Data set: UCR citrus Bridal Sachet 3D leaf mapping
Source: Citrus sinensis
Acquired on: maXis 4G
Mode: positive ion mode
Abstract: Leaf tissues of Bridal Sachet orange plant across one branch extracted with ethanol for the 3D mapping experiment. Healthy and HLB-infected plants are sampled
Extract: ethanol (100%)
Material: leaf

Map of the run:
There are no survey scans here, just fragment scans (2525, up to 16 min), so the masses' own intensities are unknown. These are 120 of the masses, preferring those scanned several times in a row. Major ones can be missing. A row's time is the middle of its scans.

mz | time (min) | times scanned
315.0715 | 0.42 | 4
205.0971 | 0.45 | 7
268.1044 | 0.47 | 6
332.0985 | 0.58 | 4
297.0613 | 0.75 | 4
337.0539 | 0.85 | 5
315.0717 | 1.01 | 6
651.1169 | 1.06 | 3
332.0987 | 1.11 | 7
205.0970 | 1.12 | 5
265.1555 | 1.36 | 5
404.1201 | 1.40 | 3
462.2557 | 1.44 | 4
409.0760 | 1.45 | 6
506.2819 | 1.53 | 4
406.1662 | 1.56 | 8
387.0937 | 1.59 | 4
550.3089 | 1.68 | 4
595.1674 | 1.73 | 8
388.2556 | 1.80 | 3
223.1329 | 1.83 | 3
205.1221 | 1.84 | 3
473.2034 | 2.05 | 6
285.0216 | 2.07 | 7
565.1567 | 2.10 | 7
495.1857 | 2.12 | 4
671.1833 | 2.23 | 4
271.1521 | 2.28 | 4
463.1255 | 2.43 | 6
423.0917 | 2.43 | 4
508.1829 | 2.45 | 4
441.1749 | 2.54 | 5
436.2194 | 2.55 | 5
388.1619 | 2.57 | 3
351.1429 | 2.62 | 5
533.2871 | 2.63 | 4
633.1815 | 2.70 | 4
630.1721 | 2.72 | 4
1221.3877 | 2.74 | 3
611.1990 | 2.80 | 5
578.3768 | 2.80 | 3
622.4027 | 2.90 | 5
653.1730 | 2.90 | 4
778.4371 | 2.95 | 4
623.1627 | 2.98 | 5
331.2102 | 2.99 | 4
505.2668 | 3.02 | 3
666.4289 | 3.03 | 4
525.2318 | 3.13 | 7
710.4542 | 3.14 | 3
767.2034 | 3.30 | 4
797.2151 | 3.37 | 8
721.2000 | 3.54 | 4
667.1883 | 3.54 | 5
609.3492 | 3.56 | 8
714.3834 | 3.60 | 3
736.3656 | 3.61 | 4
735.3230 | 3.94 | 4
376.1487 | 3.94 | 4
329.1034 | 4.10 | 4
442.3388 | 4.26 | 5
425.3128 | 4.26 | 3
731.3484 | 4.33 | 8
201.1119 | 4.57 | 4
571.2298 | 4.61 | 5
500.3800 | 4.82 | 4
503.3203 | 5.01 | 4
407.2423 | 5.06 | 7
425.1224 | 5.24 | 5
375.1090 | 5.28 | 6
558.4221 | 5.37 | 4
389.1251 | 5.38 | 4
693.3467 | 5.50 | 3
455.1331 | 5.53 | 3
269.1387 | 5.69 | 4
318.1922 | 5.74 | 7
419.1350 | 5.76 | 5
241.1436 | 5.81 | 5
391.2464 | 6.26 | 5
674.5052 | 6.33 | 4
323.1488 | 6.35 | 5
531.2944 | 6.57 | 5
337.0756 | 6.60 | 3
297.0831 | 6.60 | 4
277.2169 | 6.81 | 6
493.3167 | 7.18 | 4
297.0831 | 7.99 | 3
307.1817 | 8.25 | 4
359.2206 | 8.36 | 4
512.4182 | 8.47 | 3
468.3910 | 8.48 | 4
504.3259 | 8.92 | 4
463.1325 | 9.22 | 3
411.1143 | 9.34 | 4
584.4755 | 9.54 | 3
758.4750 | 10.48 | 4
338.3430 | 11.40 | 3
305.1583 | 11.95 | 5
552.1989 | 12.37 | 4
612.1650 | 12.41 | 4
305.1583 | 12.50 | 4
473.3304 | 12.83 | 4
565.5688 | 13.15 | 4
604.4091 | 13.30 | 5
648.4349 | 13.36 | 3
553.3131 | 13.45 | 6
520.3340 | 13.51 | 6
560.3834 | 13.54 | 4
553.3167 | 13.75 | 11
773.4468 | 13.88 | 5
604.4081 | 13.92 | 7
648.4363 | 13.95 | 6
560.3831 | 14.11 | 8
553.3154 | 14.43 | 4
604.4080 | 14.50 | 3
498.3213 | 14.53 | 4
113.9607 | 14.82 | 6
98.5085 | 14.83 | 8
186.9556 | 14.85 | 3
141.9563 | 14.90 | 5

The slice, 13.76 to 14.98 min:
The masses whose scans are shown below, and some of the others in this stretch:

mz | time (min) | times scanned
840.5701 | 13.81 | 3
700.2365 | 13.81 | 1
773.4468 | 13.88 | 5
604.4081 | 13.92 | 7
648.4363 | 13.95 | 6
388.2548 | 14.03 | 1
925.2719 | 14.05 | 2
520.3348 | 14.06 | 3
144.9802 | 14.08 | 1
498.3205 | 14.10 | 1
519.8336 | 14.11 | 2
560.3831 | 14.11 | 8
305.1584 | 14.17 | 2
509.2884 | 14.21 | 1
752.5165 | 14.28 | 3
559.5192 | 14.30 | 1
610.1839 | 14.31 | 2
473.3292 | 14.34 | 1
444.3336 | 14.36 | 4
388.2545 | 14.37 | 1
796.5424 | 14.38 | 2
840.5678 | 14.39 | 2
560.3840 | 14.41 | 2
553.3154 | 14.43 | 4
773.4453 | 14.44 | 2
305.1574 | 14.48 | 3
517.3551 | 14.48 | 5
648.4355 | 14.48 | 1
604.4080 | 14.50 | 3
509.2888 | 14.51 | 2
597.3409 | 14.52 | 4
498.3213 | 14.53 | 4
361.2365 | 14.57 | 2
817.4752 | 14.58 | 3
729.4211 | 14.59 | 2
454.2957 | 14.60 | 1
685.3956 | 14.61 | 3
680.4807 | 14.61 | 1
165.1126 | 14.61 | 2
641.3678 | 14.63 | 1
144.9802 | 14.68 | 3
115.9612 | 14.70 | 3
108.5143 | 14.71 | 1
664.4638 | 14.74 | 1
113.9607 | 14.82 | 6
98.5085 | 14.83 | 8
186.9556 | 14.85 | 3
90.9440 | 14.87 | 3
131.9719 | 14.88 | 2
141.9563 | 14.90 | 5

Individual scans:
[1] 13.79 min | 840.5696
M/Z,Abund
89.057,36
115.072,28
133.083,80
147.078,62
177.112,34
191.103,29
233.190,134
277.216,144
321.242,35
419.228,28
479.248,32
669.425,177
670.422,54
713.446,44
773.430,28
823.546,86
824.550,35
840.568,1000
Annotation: Composition C42H82NO15+; not identified further.
Annotated peaks: m/z 147.078 C10H11O+ | m/z 177.112 C8H17O4+ | m/z 233.190 C16H25O+ | m/z 277.216 C18H29O2+ | m/z 321.242 C20H33O3+ | m/z 419.228 C20H35O9+ | m/z 479.248 C22H39O11+ | m/z 823.546 C42H79O15+ | m/z 840.568 precursor

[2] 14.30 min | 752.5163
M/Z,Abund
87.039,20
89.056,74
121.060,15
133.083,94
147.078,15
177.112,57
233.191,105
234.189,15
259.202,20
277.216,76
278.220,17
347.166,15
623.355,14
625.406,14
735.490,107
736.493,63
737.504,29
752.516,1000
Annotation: Tentatively CC(C)(C)CC(C)(C)c1ccc(OCCOCCOCCOCCOCCOCCOCCOCCOCCOCCOCCOCCO)cc1 or a related isomer (C38H70O13, [M+NH4]+).
Possible structures for C38H70O13 [M+NH4]+ (probability): CC(C)(C)CC(C)(C)c1ccc(OCCOCCOCCOCCOCCOCCOCCOCCOCCOCCOCCOCCO)cc1: 47% | CCCCCCCCc1ccc(OCCOCCOCCOCCOCCOCCOCCOCCOCCOCCOCCOCCO)cc1: 12% | none of these: 41%
Annotated peaks: m/z 177.112 C8H17O4+ | m/z 233.191 C16H25O+ | m/z 259.202 C18H27O+ | m/z 277.216 C18H29O2+ | m/z 623.355 C30H55O13+ | m/z 735.490 C38H71O13+ | m/z 752.516 precursor

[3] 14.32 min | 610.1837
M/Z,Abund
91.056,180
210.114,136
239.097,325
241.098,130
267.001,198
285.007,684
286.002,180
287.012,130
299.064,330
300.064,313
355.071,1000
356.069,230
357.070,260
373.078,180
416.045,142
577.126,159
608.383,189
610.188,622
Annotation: Reads as siloxane background ion. A better scan would help confirm this.

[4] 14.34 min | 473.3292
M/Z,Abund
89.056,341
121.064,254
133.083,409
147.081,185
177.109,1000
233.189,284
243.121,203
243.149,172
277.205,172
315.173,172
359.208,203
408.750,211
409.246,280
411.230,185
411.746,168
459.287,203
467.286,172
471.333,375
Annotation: Ion formula probably C29H45O5+. A better scan would help confirm this. Some main peaks are unassigned, so the spectrum may be mixed.

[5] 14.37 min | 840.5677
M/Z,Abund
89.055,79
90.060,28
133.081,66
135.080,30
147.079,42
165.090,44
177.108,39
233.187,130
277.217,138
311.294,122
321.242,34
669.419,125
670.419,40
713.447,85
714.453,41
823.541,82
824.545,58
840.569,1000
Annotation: Ion formula probably C42H82NO15+.
Annotated peaks: m/z 135.080 C9H11O+ | m/z 147.079 C10H11O+ | m/z 165.090 C10H13O2+ | m/z 233.187 C16H25O+ | m/z 277.217 C18H29O2+ | m/z 311.294 C20H39O2+ | m/z 321.242 C20H33O3+ | m/z 823.541 C42H79O15+ | m/z 840.569 precursor

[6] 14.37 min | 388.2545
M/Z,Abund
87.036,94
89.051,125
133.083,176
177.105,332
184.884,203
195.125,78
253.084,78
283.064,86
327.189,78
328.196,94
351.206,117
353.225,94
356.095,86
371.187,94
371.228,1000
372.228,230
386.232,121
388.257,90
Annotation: Ion formula probably C16H38NO9+. A better scan would help confirm this. Some main peaks are unassigned, so the spectrum may be mixed.

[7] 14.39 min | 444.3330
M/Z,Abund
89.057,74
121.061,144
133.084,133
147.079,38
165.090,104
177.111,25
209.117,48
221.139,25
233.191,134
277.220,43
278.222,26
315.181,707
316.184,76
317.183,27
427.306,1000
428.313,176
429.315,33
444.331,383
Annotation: Likely CC(C)(C)CC(C)(C)c1ccc(OCCOCCOCCOCCOCCO)cc1 (C24H42O6, [M+NH4]+). Likely class: Benzene and substituted derivatives.
Possible structures for C24H42O6 [M+NH4]+ (probability): CC(C)(C)CC(C)(C)c1ccc(OCCOCCOCCOCCOCCO)cc1: 75% | CCCCCC(C)(C)c1ccc(OCCOCCOCCOCCOCCO)cc1: 5% | none of these: 20%
Annotated peaks: m/z 165.090 C10H13O2+ | m/z 209.117 C12H17O3+ | m/z 233.191 C16H25O+ (piece *CCOc1ccc(C(C)(C)CC(C)(C)C)cc1) | m/z 315.181 C16H27O6+ (piece *c1ccc(OCCOCCOCCOCCOCCO)cc1) | m/z 427.306 C24H43O6+ | m/z 444.331 precursor

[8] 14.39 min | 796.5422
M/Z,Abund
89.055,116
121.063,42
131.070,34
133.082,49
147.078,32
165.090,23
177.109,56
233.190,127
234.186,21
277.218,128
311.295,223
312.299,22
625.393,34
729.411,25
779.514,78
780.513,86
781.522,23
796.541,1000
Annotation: Ion formula probably C40H78NO14+.
Annotated peaks: m/z 121.063 C8H9O+ | m/z 131.070 C6H11O3+ | m/z 165.090 C10H13O2+ | m/z 233.190 C16H25O+ | m/z 234.186 C15H24NO+ | m/z 311.295 C20H39O2+ | m/z 779.514 C40H75O14+ | m/z 780.513 C39H74NO14+ | m/z 796.541 precursor

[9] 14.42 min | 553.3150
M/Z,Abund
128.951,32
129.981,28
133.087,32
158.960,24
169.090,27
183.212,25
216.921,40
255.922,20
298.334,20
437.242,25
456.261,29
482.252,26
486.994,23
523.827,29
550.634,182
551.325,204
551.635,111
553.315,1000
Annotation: Ion formula probably C28H50KO8+. This ion alone may not settle the call.

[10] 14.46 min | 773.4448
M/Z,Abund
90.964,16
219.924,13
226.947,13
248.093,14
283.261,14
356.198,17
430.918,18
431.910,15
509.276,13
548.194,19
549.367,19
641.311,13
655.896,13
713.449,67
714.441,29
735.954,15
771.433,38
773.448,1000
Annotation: Ion formula probably C41H66NaO12+. A better scan would help confirm this.

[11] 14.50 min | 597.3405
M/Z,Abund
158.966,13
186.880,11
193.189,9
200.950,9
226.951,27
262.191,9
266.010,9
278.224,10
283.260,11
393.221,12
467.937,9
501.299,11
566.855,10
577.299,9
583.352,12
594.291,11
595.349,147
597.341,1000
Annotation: Composition C30H54KO9+; not identified further. This ion alone may not settle the call.

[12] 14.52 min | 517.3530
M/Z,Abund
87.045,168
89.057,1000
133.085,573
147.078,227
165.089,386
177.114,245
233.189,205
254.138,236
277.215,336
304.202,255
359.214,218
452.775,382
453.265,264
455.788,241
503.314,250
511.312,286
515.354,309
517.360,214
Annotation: Ion formula probably C28H51O8+. The selected precursor is its M+2 isotope peak.

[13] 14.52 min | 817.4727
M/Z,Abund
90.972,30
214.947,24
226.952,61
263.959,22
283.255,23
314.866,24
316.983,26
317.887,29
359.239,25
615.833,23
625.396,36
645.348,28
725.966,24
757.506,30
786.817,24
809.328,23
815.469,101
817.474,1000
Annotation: Ion formula probably C40H74KO14+. This ion alone may not settle the call.

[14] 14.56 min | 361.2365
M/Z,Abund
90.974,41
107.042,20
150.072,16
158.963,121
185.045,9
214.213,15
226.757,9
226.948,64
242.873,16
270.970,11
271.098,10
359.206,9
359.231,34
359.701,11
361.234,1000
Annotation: Ion formula probably C20H34NaO4+. A better scan would help confirm this.

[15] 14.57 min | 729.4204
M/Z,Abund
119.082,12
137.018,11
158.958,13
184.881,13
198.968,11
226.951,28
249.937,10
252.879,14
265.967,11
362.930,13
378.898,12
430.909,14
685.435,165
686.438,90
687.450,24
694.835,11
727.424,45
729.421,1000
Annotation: Ion formula probably C39H62NaO11+. A better scan would help confirm this.

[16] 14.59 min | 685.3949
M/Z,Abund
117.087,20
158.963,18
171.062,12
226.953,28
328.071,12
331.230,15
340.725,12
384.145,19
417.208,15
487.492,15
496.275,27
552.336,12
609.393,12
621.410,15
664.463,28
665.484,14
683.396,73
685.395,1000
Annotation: Composition C34H62KO11+; not identified further. This ion alone may not settle the call.

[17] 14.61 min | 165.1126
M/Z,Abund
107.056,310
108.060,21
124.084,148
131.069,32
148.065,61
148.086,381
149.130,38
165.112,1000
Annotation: Composition C8H13N4+; not identified further. A better scan would help confirm this.

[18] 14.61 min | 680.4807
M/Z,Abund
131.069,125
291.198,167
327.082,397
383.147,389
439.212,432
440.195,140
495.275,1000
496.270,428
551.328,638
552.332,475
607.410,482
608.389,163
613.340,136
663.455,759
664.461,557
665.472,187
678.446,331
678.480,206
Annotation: Ion formula probably C42H67NO4P+. A better scan would help confirm this.

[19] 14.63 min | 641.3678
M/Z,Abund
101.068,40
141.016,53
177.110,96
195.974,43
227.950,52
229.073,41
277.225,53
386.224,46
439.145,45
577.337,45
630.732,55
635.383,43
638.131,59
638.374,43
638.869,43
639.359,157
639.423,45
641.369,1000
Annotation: Ion formula probably C32H58KO10+. This ion alone may not settle the call.

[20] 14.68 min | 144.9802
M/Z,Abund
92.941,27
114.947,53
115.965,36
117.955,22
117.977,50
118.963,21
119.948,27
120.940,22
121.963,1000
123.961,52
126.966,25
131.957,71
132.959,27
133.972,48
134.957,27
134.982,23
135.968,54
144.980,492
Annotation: Reads as inorganic or metal-containing ion.

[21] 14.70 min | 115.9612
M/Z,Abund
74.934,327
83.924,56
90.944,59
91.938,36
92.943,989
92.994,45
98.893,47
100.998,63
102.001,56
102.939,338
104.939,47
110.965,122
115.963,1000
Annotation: Reads as inorganic or metal-containing ion. A better scan would help confirm this.

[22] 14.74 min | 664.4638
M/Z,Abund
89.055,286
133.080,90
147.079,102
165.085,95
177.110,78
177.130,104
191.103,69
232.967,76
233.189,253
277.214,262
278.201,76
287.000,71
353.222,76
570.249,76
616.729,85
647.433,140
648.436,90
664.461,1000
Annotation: Ion formula probably C34H66NO11+.

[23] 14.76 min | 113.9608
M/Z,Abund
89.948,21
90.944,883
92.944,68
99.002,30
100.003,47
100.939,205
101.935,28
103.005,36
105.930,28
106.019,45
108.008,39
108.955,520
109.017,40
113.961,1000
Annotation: Reads as inorganic or metal-containing ion.

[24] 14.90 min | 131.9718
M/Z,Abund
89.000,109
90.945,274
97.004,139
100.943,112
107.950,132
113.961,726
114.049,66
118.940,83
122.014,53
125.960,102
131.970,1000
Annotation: Reads as inorganic or metal-containing ion.

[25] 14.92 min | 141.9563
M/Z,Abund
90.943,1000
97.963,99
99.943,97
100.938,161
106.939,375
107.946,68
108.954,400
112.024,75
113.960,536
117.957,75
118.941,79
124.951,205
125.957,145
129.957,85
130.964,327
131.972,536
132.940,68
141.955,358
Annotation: Reads as inorganic or metal-containing ion.

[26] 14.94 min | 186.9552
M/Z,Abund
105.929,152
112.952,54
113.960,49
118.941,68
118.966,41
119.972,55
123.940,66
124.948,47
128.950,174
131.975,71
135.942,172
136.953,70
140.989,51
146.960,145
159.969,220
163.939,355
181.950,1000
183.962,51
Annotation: Reads as inorganic or metal-containing ion.

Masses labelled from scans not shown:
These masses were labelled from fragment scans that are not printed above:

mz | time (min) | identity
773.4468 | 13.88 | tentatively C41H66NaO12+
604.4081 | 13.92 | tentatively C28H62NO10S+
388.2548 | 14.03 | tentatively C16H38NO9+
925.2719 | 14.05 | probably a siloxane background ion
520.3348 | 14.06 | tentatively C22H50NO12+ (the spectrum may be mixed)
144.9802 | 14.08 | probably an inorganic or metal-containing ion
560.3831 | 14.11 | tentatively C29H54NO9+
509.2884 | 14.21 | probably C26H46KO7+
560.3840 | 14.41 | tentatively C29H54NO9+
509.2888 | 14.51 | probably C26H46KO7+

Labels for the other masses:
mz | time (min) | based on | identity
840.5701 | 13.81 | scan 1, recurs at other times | C42H82NO15+ (perhaps background, or a peak's tail)
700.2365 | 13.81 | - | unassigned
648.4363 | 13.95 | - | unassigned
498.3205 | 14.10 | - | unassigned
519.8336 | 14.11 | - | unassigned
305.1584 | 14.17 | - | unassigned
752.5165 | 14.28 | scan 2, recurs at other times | tentatively CC(C)(C)CC(C)(C)c1ccc(OCCOCCOCCOCCOCCOCCOCCOCCOCCOCCOCCOCCO)cc1 or an isomer, C38H70O13 [M+NH4]+, usually a lab contaminant (perhaps background, or a peak's tail)
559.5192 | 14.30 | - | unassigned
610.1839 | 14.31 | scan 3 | probably a siloxane background ion
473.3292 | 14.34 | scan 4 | tentatively C29H45O5+ (the spectrum may be mixed)
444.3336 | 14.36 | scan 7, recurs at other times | likely CC(C)(C)CC(C)(C)c1ccc(OCCOCCOCCOCCOCCO)cc1, C24H42O6 [M+NH4]+, usually a lab contaminant (perhaps background, or a peak's tail)
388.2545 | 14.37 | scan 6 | tentatively C16H38NO9+ (the spectrum may be mixed)
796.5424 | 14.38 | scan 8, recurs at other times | tentatively C40H78NO14+ (perhaps background, or a peak's tail)
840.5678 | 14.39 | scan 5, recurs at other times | tentatively C42H82NO15+ (perhaps background, or a peak's tail)
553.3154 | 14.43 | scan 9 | tentatively C28H50KO8+
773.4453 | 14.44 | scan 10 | tentatively C41H66NaO12+
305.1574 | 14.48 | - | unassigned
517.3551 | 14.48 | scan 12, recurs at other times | perhaps an isotope peak of C28H51O8+ (perhaps background, or a peak's tail)
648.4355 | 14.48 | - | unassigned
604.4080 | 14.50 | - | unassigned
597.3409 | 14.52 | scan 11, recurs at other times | probably C30H54KO9+ (perhaps background, or a peak's tail)
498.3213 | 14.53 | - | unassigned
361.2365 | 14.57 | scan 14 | tentatively C20H34NaO4+
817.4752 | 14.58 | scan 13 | tentatively C40H74KO14+
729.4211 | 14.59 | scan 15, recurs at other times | tentatively C39H62NaO11+ (perhaps background, or a peak's tail)
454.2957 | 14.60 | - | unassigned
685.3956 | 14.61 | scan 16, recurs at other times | probably C34H62KO11+ (perhaps background, or a peak's tail)
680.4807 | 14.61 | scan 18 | tentatively C42H67NO4P+
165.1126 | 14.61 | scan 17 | probably C8H13N4+
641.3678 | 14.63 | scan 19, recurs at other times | tentatively C32H58KO10+ (perhaps background, or a peak's tail)
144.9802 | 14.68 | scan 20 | probably an inorganic or metal-containing ion
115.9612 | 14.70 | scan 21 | probably an inorganic or metal-containing ion
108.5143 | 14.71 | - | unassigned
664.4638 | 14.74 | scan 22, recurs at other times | tentatively C34H66NO11+ (perhaps background, or a peak's tail)
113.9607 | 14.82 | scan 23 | probably an inorganic or metal-containing ion
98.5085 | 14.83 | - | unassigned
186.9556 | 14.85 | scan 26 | probably an inorganic or metal-containing ion
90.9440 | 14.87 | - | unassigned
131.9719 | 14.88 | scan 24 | probably an inorganic or metal-containing ion
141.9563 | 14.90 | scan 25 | probably an inorganic or metal-containing ion